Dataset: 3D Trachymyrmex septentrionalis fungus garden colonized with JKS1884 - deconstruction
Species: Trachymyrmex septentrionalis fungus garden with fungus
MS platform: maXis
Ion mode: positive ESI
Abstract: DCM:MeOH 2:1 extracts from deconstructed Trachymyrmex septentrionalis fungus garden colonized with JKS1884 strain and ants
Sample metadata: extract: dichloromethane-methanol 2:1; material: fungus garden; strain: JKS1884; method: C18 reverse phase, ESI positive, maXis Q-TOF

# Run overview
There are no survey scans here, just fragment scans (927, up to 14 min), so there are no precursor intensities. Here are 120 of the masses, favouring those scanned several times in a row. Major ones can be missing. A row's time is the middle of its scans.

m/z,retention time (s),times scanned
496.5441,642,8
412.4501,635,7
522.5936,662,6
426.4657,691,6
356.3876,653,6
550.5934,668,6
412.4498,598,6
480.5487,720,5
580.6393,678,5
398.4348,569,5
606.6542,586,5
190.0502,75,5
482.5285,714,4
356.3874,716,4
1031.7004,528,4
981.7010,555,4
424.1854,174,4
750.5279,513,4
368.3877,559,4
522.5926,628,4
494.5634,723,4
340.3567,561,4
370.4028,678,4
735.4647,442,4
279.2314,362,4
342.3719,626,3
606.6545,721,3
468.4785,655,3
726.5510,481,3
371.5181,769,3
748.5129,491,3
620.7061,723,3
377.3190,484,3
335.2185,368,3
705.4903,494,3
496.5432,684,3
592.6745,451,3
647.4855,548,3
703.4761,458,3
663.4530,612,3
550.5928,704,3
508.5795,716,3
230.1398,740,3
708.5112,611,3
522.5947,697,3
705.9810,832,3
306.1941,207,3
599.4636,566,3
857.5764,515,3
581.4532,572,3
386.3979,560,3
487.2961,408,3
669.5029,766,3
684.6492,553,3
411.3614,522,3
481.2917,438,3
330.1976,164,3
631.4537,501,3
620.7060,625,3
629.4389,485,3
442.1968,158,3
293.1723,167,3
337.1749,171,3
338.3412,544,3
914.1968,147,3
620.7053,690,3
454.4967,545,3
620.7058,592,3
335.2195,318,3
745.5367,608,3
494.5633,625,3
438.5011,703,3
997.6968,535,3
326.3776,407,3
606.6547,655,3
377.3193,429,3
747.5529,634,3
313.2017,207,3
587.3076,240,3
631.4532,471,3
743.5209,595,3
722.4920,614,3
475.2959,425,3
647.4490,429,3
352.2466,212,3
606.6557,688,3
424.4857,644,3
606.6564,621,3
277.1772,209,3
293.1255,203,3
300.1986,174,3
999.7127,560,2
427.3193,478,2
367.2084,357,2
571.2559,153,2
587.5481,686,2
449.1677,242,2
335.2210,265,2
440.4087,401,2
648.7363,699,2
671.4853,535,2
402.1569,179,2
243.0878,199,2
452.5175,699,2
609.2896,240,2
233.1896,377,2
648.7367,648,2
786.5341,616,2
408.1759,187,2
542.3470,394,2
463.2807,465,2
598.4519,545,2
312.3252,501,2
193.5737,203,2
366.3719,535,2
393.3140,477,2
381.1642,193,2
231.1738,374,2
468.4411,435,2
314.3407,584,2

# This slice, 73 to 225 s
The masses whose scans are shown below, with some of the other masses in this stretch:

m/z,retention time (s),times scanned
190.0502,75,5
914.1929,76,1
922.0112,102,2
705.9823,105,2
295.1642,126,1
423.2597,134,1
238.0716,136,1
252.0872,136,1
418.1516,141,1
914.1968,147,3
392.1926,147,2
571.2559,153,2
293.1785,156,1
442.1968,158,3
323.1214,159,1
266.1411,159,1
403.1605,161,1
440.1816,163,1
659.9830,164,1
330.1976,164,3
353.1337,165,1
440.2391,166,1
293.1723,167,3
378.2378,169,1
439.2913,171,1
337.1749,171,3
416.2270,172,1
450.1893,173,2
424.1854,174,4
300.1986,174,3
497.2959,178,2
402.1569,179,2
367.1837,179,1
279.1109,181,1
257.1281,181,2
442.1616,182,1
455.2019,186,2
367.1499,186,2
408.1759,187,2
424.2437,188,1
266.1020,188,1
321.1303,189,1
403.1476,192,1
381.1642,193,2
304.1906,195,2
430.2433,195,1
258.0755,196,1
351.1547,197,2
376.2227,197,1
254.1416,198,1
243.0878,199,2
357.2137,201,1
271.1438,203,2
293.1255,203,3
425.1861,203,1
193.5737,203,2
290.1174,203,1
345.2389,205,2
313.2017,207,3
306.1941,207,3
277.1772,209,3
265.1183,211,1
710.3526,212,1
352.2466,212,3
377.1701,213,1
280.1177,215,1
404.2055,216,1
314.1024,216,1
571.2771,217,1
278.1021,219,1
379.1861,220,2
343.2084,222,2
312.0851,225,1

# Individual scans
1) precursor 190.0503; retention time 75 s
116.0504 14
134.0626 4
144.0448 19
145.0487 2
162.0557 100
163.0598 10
Likely Kynurenic acid, O=C(O)c1cc(=O)c2ccccc2[nH]1 (C10H7NO3, [M+H]+). Estimated probability 0.80. Likely class: Quinolines and derivatives.
Ranked candidates for C10H7NO3 [M+H]+:
Kynurenic acid, O=C(O)c1cc(=O)c2ccccc2[nH]1 (80%)
8-hydroxy-2-quinolinecarboxylic acid, O=C(O)c1ccc2cccc(O)c2n1 (5%)
other (15%)
Assigned peaks:
116.0504 C8H6N+
144.0448 C9H6NO+
162.0557 C9H8NO2+

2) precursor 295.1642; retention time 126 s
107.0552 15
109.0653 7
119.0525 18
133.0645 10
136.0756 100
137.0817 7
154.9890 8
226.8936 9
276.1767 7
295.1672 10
C15H23N2O4+; most likely C15H22N2O4 as [M+H]+. No structure assigned. Estimated probability 0.97.
Ranked candidates for C15H22N2O4 [M+H]+:
H-Tyr-Leu-OH, CC(C)CC(NC(=O)C(N)Cc1ccc(O)cc1)C(=O)O (4%)
H-Tyr-Ile-OH, CCC(C)C(NC(=O)C(N)Cc1ccc(O)cc1)C(=O)O (4%)
H-Leu-Tyr-OH, CC(C)CC(N)C(=O)NC(Cc1ccc(O)cc1)C(=O)O (3%)
CC(C)CC(NC(=O)C(N)Cc1cccc(O)c1)C(=O)O (in silico) (3%)
other (86%)
Assigned peaks:
109.0653 C7H9O+
133.0645 C9H9O+
136.0756 C8H10NO+
295.1672 C15H23N2O4+ (precursor)

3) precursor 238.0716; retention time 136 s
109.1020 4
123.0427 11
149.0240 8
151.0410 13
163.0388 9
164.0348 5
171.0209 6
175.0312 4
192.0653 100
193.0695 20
C11H12NO5+; most likely C11H11NO5 as [M+H]+. No structure assigned. This scan alone may not settle the call. Estimated probability 0.88.
Assigned peaks:
149.0240 C8H5O3+
163.0388 C9H7O3+
164.0348 C8H6NO3+
192.0653 C10H10NO3+

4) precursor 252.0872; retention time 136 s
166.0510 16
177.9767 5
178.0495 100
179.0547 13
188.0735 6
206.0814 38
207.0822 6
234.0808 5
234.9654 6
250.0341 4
Ion formula probably C12H14NO5+. This scan alone may not settle the call. Estimated probability 0.81.
Assigned peaks:
166.0510 C8H8NO3+
178.0495 C9H8NO3+
206.0814 C11H12NO3+

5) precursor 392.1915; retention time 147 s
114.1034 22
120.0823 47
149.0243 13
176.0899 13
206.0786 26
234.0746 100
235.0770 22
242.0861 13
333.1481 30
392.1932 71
C18H26N5O5+; most likely C18H25N5O5 as [M+H]+. No structure assigned. Estimated probability 0.74.
Ranked candidates for C18H25N5O5 [M+H]+:
Estatin A, N=C(N)NCCCCNC(=O)C(Cc1ccccc1)NC(=O)C1OC1C(=O)O (45%)
NCCCCN=C(N)NC(=O)C(Cc1ccccc1)NC(=O)C1OC1C(=O)O (4%)
other (51%)
Assigned peaks:
114.1034 C5H12N3+
149.0243 C8H5O3+
206.0786 C6H12N3O5+
234.0746 C10H10N4O3+•
392.1932 C18H26N5O5+ (precursor)

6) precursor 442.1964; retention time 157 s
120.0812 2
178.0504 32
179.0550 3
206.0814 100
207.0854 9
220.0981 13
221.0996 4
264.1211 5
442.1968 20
Ion formula probably C23H28N3O6+. Estimated probability 0.79.
Assigned peaks:
178.0504 C9H8NO3+
206.0814 C11H12NO3+
220.0981 C12H14NO3+
442.1968 C23H28N3O6+ (precursor)

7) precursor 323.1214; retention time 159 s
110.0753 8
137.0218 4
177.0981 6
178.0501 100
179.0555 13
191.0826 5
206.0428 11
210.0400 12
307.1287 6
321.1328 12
Ion formula probably C15H19N2O6+. This scan alone may not settle the call. Estimated probability 0.66.
Assigned peaks:
178.0501 C9H8NO3+
191.0826 C10H11N2O2+
210.0400 C9H8NO5+

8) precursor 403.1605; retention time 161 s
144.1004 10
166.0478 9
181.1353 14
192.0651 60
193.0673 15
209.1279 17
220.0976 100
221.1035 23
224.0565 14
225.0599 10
Ion formula probably C19H23N4O6+. Estimated probability 0.57.
Assigned peaks:
192.0651 C10H10NO3+
209.1279 C11H17N2O2+
220.0976 C12H14NO3+
224.0565 C10H10NO5+

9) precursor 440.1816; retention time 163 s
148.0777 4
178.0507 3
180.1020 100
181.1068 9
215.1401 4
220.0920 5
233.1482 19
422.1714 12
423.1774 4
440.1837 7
Ion formula C23H26N3O6+; adduct and structure open. This scan alone may not settle the call. Estimated probability 0.92.
Assigned peaks:
180.1020 C10H14NO2+
220.0920 C7H14N3O5+
422.1714 C23H24N3O5+
440.1837 C23H26N3O6+ (precursor)

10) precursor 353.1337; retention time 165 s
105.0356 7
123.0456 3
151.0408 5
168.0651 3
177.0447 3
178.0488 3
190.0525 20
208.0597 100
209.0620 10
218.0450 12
Ion formula probably C16H21N2O7+. Estimated probability 0.54.
Assigned peaks:
208.0597 C10H10NO4+
218.0450 C11H8NO4+

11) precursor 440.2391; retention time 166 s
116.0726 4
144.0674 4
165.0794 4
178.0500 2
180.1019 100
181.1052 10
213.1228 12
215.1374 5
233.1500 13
C21H34N3O7+; most likely C21H33N3O7 as [M+H]+. No structure assigned. Estimated probability 0.87.
Assigned peaks:
180.1019 C10H14NO2+
213.1228 C10H17N2O3+
233.1500 C10H21N2O4+

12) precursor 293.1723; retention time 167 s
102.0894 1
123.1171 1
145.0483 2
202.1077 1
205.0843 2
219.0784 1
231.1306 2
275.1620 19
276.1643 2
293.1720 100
Ion formula probably C15H26NaO4+. Estimated probability 0.59.
Assigned peaks:
123.1171 C9H15+
145.0483 C4H10NaO4+
205.0843 C10H14NaO3+
275.1620 C15H24NaO3+
293.1720 C15H26NaO4+ (precursor)

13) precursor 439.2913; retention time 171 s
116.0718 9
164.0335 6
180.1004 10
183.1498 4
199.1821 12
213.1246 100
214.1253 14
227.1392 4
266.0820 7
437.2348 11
Ion formula probably C22H39N4O5+. This scan alone may not settle the call. Estimated probability 0.81.
Ranked candidates for C22H38N4O5 [M+H]+:
CCC(C)C(N)C(=O)NC(CC(C)C)C(=O)N1CCCC1C(=O)N1CCCC1C(=O)O (14%)
CC(C)CC(N)C(=O)NC(CC(C)C)C(=O)N1CCCC1C(=O)N1CCCC1C(=O)O (in silico) (3%)
other (83%)
Assigned peaks:
213.1246 C10H17N2O3+

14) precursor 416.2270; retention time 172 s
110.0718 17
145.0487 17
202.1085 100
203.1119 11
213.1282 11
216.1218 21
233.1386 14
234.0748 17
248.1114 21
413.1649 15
C20H34NO8+; most likely C20H33NO8 as [M+H]+. No structure assigned. This scan alone may not settle the call. Estimated probability 0.88.
Assigned peaks:
202.1085 C9H16NO4+
213.1282 C15H17O+
233.1386 C11H21O5+

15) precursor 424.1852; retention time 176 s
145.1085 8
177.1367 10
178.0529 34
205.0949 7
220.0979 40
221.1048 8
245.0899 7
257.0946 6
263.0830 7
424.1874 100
C23H26N3O5+; most likely C23H25N3O5 as [M+H]+. No structure assigned. This scan alone may not settle the call. Estimated probability 0.76.
Assigned peaks:
220.0979 C12H14NO3+
221.1048 C12H15NO3+•
257.0946 C17H11N3+•
263.0830 C16H11N2O2+
424.1874 C23H26N3O5+ (precursor)

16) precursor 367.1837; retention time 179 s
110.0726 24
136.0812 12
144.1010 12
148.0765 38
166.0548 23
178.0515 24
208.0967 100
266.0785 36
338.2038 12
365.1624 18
Ion formula probably C18H27N2O6+. This scan alone may not settle the call. Estimated probability 0.80.
Assigned peaks:
148.0765 C9H10NO+
208.0967 C11H14NO3+
266.0785 C13H14O6+•

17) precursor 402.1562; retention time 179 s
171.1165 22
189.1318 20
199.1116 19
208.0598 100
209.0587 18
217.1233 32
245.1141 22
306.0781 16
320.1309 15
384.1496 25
C18H28NO7S+; most likely C18H27NO7S as [M+H]+. No structure assigned. This scan alone may not settle the call. Estimated probability 0.86.
Assigned peaks:
171.1165 C13H15+
189.1318 C10H21OS+
199.1116 C14H15O+
208.0598 C10H10NO4+
217.1233 C14H17O2+
306.0781 C12H18O7S+•
320.1309 C17H22NO3S+
384.1496 C18H26NO6S+

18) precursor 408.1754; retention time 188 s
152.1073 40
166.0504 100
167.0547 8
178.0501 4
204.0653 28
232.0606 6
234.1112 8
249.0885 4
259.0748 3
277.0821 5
Ion formula probably C19H26N3O7+. Estimated probability 0.60.
Assigned peaks:
152.1073 C9H14NO+
166.0504 C8H8NO3+
178.0501 C9H8NO3+
204.0653 C11H10NO3+
232.0606 C12H10NO4+
277.0821 C13H13N2O5+

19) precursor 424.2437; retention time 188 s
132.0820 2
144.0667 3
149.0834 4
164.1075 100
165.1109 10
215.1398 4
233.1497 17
C21H34N3O6+; most likely C21H33N3O6 as [M+H]+. No structure assigned. Estimated probability 0.83. Likely class: Carboxylic acids and derivatives.
Assigned peaks:
164.1075 C10H14NO+
215.1398 C10H19N2O3+
233.1497 C10H21N2O4+

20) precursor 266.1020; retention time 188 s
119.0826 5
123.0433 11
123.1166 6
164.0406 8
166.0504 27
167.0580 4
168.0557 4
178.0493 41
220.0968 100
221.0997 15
C13H16NO5+; most likely C13H15NO5 as [M+H]+. No structure assigned. Estimated probability 0.95. Likely class: Carboxylic acids and derivatives.
Ranked candidates for C13H15NO5 [M+H]+:
CC(C)C(C(=O)O)N1Cc2c(O)cc(O)cc2C1=O (in silico) (13%)
Meyeroguilline A, O=C(O)CCCCN1Cc2c(O)cc(O)cc2C1=O (5%)
CCCC(C(=O)O)N1Cc2c(O)cc(O)cc2C1=O (in silico) (4%)
other (78%)
Assigned peaks:
166.0504 C8H8NO3+
178.0493 C9H8NO3+
220.0968 C12H14NO3+

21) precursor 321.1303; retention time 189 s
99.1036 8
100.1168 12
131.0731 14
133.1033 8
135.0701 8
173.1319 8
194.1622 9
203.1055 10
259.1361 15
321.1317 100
Ion formula probably C15H22NaO6+.

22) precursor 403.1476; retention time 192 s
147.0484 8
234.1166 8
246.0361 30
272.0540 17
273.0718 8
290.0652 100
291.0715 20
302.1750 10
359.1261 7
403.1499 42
C18H24N2NaO7+; most likely C18H24N2O7 as [M+Na]+. No structure assigned. Estimated probability 0.75. Likely class: Carboxylic acids and derivatives. Another ion of the same compound would help confirm this.
Assigned peaks:
272.0540 C12H11NNaO5+
273.0718 C10H13N2O7+
403.1499 C18H24N2NaO7+ (precursor)

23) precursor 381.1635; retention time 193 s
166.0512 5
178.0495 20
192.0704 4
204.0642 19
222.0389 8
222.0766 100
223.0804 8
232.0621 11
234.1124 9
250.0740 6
Comes out with scan 22, and the two masses fit one molecule, C18H24N2O7, as [M+Na]+ there and [M+H]+ here. That would make the ion C18H25N2O7+.
Assigned peaks:
178.0495 C9H8NO3+
222.0389 C10H8NO5+
222.0766 C11H12NO4+
232.0621 C12H10NO4+
234.1124 C13H16NO3+

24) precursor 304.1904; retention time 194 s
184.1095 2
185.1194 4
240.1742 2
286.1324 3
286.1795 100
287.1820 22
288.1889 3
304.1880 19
Ion formula C18H26NO3+; adduct and structure open. Estimated probability 1.00.
Assigned peaks:
286.1795 C18H24NO2+
304.1880 C18H26NO3+ (precursor)

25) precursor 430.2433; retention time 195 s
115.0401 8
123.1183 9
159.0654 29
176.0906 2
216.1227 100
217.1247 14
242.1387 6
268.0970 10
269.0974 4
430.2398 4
Likely COC(=O)CCC(=O)OCCN1C(C)(C)CC(OC(=O)CCC(=O)OC)CC1(C)C (C21H35NO8, [M+H]+). Estimated probability 0.77. Likely class: Carboxylic acids and derivatives.
Ranked candidates for C21H35NO8 [M+H]+:
COC(=O)CCC(=O)OCCN1C(C)(C)CC(OC(=O)CCC(=O)OC)CC1(C)C (77%)
other (23%)
Assigned peaks:
115.0401 C5H7O3+ (*C(=O)CCC(=O)OC)
159.0654 C7H11O4+ (*CCOC(=O)CCC(=O)OC)
216.1227 C10H18NO4+
242.1387 C12H20NO4+
430.2398 C21H36NO8+ (precursor)

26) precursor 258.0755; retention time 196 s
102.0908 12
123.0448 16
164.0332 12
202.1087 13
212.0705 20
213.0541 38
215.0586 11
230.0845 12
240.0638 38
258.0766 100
Ion formula probably C14H12NO4+. This scan alone may not settle the call.

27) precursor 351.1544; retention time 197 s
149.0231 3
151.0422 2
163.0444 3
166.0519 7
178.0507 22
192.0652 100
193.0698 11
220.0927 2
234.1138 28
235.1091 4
C17H23N2O6+; most likely C17H22N2O6 as [M+H]+. No structure assigned. Estimated probability 0.76. Likely class: Carboxylic acids and derivatives.
Ranked candidates for C17H22N2O6 [M+H]+:
CC(C)CC(C(=O)NC(C)C(=O)O)N1Cc2c(O)cc(O)cc2C1=O (in silico) (15%)
other (85%)
Assigned peaks:
178.0507 C9H8NO3+
192.0652 C10H10NO3+
234.1138 C13H16NO3+
235.1091 C12H15N2O3+

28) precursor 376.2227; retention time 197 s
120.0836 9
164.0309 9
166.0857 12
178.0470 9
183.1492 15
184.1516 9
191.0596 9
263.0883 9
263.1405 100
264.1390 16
Ion formula probably C20H30N3O4+. Estimated probability 0.58.
Ranked candidates for C20H29N3O4 [M+H]+:
Ile-Pro-Phe, CCC(C)C(N)C(=O)N1CCCC1C(=O)NC(Cc1ccccc1)C(=O)O (37%)
Leu-Pro-Phe, CC(C)CC(N)C(=O)N1CCCC1C(=O)NC(Cc1ccccc1)C(=O)O (8%)
other (55%)
Assigned peaks:
166.0857 C9H12NO2+
183.1492 C10H19N2O+
263.1405 C14H19N2O3+
264.1390 C18H18NO+

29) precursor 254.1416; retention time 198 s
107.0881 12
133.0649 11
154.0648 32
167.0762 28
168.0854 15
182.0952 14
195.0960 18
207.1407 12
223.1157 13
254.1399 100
Unassigned.

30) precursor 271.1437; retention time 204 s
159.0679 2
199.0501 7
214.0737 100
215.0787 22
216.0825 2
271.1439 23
Neutral formula C16H18N2O2 ([M+H]+); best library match Quinolactacin A, SMILES CCC(C)C1NC(=O)c2c1n(C)c1ccccc1c2=O. Compound class: Organoheterocyclic compounds / Quinolines and derivatives.
Assigned peaks:
199.0501 C11H7N2O2+
214.0737 C12H10N2O2+•
271.1439 C16H19N2O2+ (precursor)

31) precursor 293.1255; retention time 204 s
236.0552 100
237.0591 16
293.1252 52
Appears at about the same time as scan 30, and the two masses fit one molecule, C16H18N2O2, as [M+H]+ there and [M+Na]+ here. Likely Quinolactacin A, CCC(C)C1N=C(O)c2c1n(C)c1ccccc1c2=O (C16H18N2O2, [M+Na]+). Estimated probability 0.74.
Ranked candidates for C16H18N2O2 [M+Na]+:
Quinolactacin A, CCC(C)C1N=C(O)c2c1n(C)c1ccccc1c2=O (74%)
Quinolactacin E, CC(C)CC1NC(=O)c2c1n(C)c1ccccc1c2=O (4%)
other (22%)
Assigned peaks:
236.0552 C12H9N2NaO2+•
293.1252 C16H18N2NaO2+ (precursor)

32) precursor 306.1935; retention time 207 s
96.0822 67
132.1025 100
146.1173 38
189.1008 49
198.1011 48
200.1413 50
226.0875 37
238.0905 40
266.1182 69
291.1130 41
Small ions: 132.1025 C6H14NO2+.

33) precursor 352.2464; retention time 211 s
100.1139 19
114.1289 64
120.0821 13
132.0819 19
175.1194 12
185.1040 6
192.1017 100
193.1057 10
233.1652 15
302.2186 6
Ion formula probably C20H34NO4+. This scan alone may not settle the call. Estimated probability 0.55.
Assigned peaks:
192.1017 C11H14NO2+

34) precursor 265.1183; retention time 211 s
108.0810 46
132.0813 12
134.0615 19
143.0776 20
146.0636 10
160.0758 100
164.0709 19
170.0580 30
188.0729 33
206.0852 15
Ion formula probably C13H17N2O4+. Estimated probability 0.63.
Assigned peaks:
108.0810 C7H10N+
132.0813 C9H10N+
160.0758 C10H10NO+
164.0709 C9H10NO2+
170.0580 C8H10O4+•

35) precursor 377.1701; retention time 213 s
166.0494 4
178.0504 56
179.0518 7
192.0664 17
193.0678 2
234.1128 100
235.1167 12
C19H25N2O6+; most likely C19H24N2O6 as [M+H]+. No structure assigned. Estimated probability 0.84. Likely class: Carboxylic acids and derivatives.
Ranked candidates for C19H24N2O6 [M+H]+:
CC(C)CC(C(=O)N1CCCC1C(=O)O)N1Cc2c(O)cc(O)cc2C1=O (in silico) (18%)
other (82%)
Assigned peaks:
166.0494 C8H8NO3+
178.0504 C9H8NO3+
192.0664 C10H10NO3+
234.1128 C13H16NO3+

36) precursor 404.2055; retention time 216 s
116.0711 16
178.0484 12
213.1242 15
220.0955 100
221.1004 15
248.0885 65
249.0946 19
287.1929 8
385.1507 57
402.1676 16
Ion formula probably C22H30NO6+. This scan alone may not settle the call. Some main peaks are unassigned, so the spectrum may be mixed.

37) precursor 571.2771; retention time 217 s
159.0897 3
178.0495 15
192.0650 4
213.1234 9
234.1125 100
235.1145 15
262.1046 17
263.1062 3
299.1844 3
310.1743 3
Ion formula probably C29H39N4O8+. Estimated probability 0.68.
Assigned peaks:
178.0495 C9H8NO3+
192.0650 C10H10NO3+
213.1234 C10H17N2O3+
234.1125 C13H16NO3+
262.1046 C9H16N3O6+

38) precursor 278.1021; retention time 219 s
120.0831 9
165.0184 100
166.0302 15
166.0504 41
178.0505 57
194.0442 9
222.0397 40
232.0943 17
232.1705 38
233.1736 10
C14H16NO5+; most likely C14H15NO5 as [M+H]+. No structure assigned. Estimated probability 0.74.
Assigned peaks:
165.0184 C8H5O4+
166.0504 C8H8NO3+
178.0505 C9H8NO3+
194.0442 C9H8NO4+
222.0397 C10H8NO5+

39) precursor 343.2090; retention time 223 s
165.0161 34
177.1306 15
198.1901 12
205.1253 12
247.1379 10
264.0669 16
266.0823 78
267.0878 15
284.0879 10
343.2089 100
Ion formula probably C16H32NaO6+. This scan alone may not settle the call. Some main peaks are unassigned, so the spectrum may be mixed.

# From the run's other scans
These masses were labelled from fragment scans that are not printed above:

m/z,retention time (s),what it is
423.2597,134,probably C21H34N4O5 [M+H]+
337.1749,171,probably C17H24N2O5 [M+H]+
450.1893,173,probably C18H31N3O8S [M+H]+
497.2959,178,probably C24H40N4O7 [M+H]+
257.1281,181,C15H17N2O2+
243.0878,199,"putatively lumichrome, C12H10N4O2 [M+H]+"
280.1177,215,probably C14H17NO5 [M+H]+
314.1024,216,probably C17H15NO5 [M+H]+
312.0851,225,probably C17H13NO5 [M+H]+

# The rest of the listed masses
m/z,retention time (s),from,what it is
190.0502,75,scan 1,"likely Kynurenic acid, C10H7NO3 [M+H]+"
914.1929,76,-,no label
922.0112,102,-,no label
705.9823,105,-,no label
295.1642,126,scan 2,probably C15H22N2O4 [M+H]+
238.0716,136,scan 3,probably C11H11NO5 [M+H]+
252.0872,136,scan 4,tentatively C12H14NO5+
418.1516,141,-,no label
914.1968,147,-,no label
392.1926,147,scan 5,probably C18H25N5O5 [M+H]+
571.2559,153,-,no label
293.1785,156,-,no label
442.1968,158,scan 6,tentatively C23H28N3O6+
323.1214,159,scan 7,tentatively C15H19N2O6+
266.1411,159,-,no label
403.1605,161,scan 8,tentatively C19H23N4O6+
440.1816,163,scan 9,probably C23H26N3O6+
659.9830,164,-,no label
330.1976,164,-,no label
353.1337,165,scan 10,tentatively C16H21N2O7+
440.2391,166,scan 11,probably C21H33N3O7 [M+H]+
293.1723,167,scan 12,tentatively C15H26NaO4+
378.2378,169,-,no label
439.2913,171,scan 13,tentatively C22H39N4O5+
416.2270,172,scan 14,probably C20H33NO8 [M+H]+
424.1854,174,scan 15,probably C23H25N3O5 [M+H]+
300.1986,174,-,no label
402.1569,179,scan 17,probably C18H27NO7S [M+H]+
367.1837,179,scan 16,tentatively C18H27N2O6+
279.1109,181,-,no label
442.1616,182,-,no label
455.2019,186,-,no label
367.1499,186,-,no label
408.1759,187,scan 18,tentatively C19H26N3O7+
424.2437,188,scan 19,probably C21H33N3O6 [M+H]+
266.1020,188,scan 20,probably C13H15NO5 [M+H]+
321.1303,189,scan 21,tentatively C15H22NaO6+
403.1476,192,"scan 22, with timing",probably [M+Na]+ of the molecule that gives 381.1642 (C18H24N2O7)
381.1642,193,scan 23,probably C18H24N2O7 [M+H]+
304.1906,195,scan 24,C18H26NO3+
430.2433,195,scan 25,"likely COC(=O)CCC(=O)OCCN1C(C)(C)CC(OC(=O)CCC(=O)OC)CC1(C)C, C21H35NO8 [M+H]+, usually a lab contaminant"
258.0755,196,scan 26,tentatively C14H12NO4+
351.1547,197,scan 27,probably C17H22N2O6 [M+H]+
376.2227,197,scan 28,tentatively C20H30N3O4+
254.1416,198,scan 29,no label
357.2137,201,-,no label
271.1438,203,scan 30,"putatively Quinolactacin A, C16H18N2O2 [M+H]+"
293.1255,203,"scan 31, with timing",probably [M+Na]+ of the molecule that gives 271.1438 (putatively Quinolactacin A)
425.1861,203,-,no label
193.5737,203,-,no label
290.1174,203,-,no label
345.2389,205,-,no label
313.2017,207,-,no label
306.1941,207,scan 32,no label
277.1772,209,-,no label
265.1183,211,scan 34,tentatively C13H17N2O4+
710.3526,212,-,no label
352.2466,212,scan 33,tentatively C20H34NO4+
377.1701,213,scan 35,probably C19H24N2O6 [M+H]+
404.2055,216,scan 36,tentatively C22H30NO6+ (the spectrum may be mixed)
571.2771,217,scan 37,tentatively C29H39N4O8+
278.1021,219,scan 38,probably C14H15NO5 [M+H]+
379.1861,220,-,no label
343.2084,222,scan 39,tentatively C16H32NaO6+ (the spectrum may be mixed)

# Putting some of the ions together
- At 193 s, 2 masses probably come from one molecule, C18H24N2O7: 381.1642 [M+H]+ and 403.1476 [M+Na]+.
- At 203 s, 2 masses probably come from one molecule, putatively Quinolactacin A (C16H18N2O2): 271.1438 [M+H]+ and 293.1255 [M+Na]+.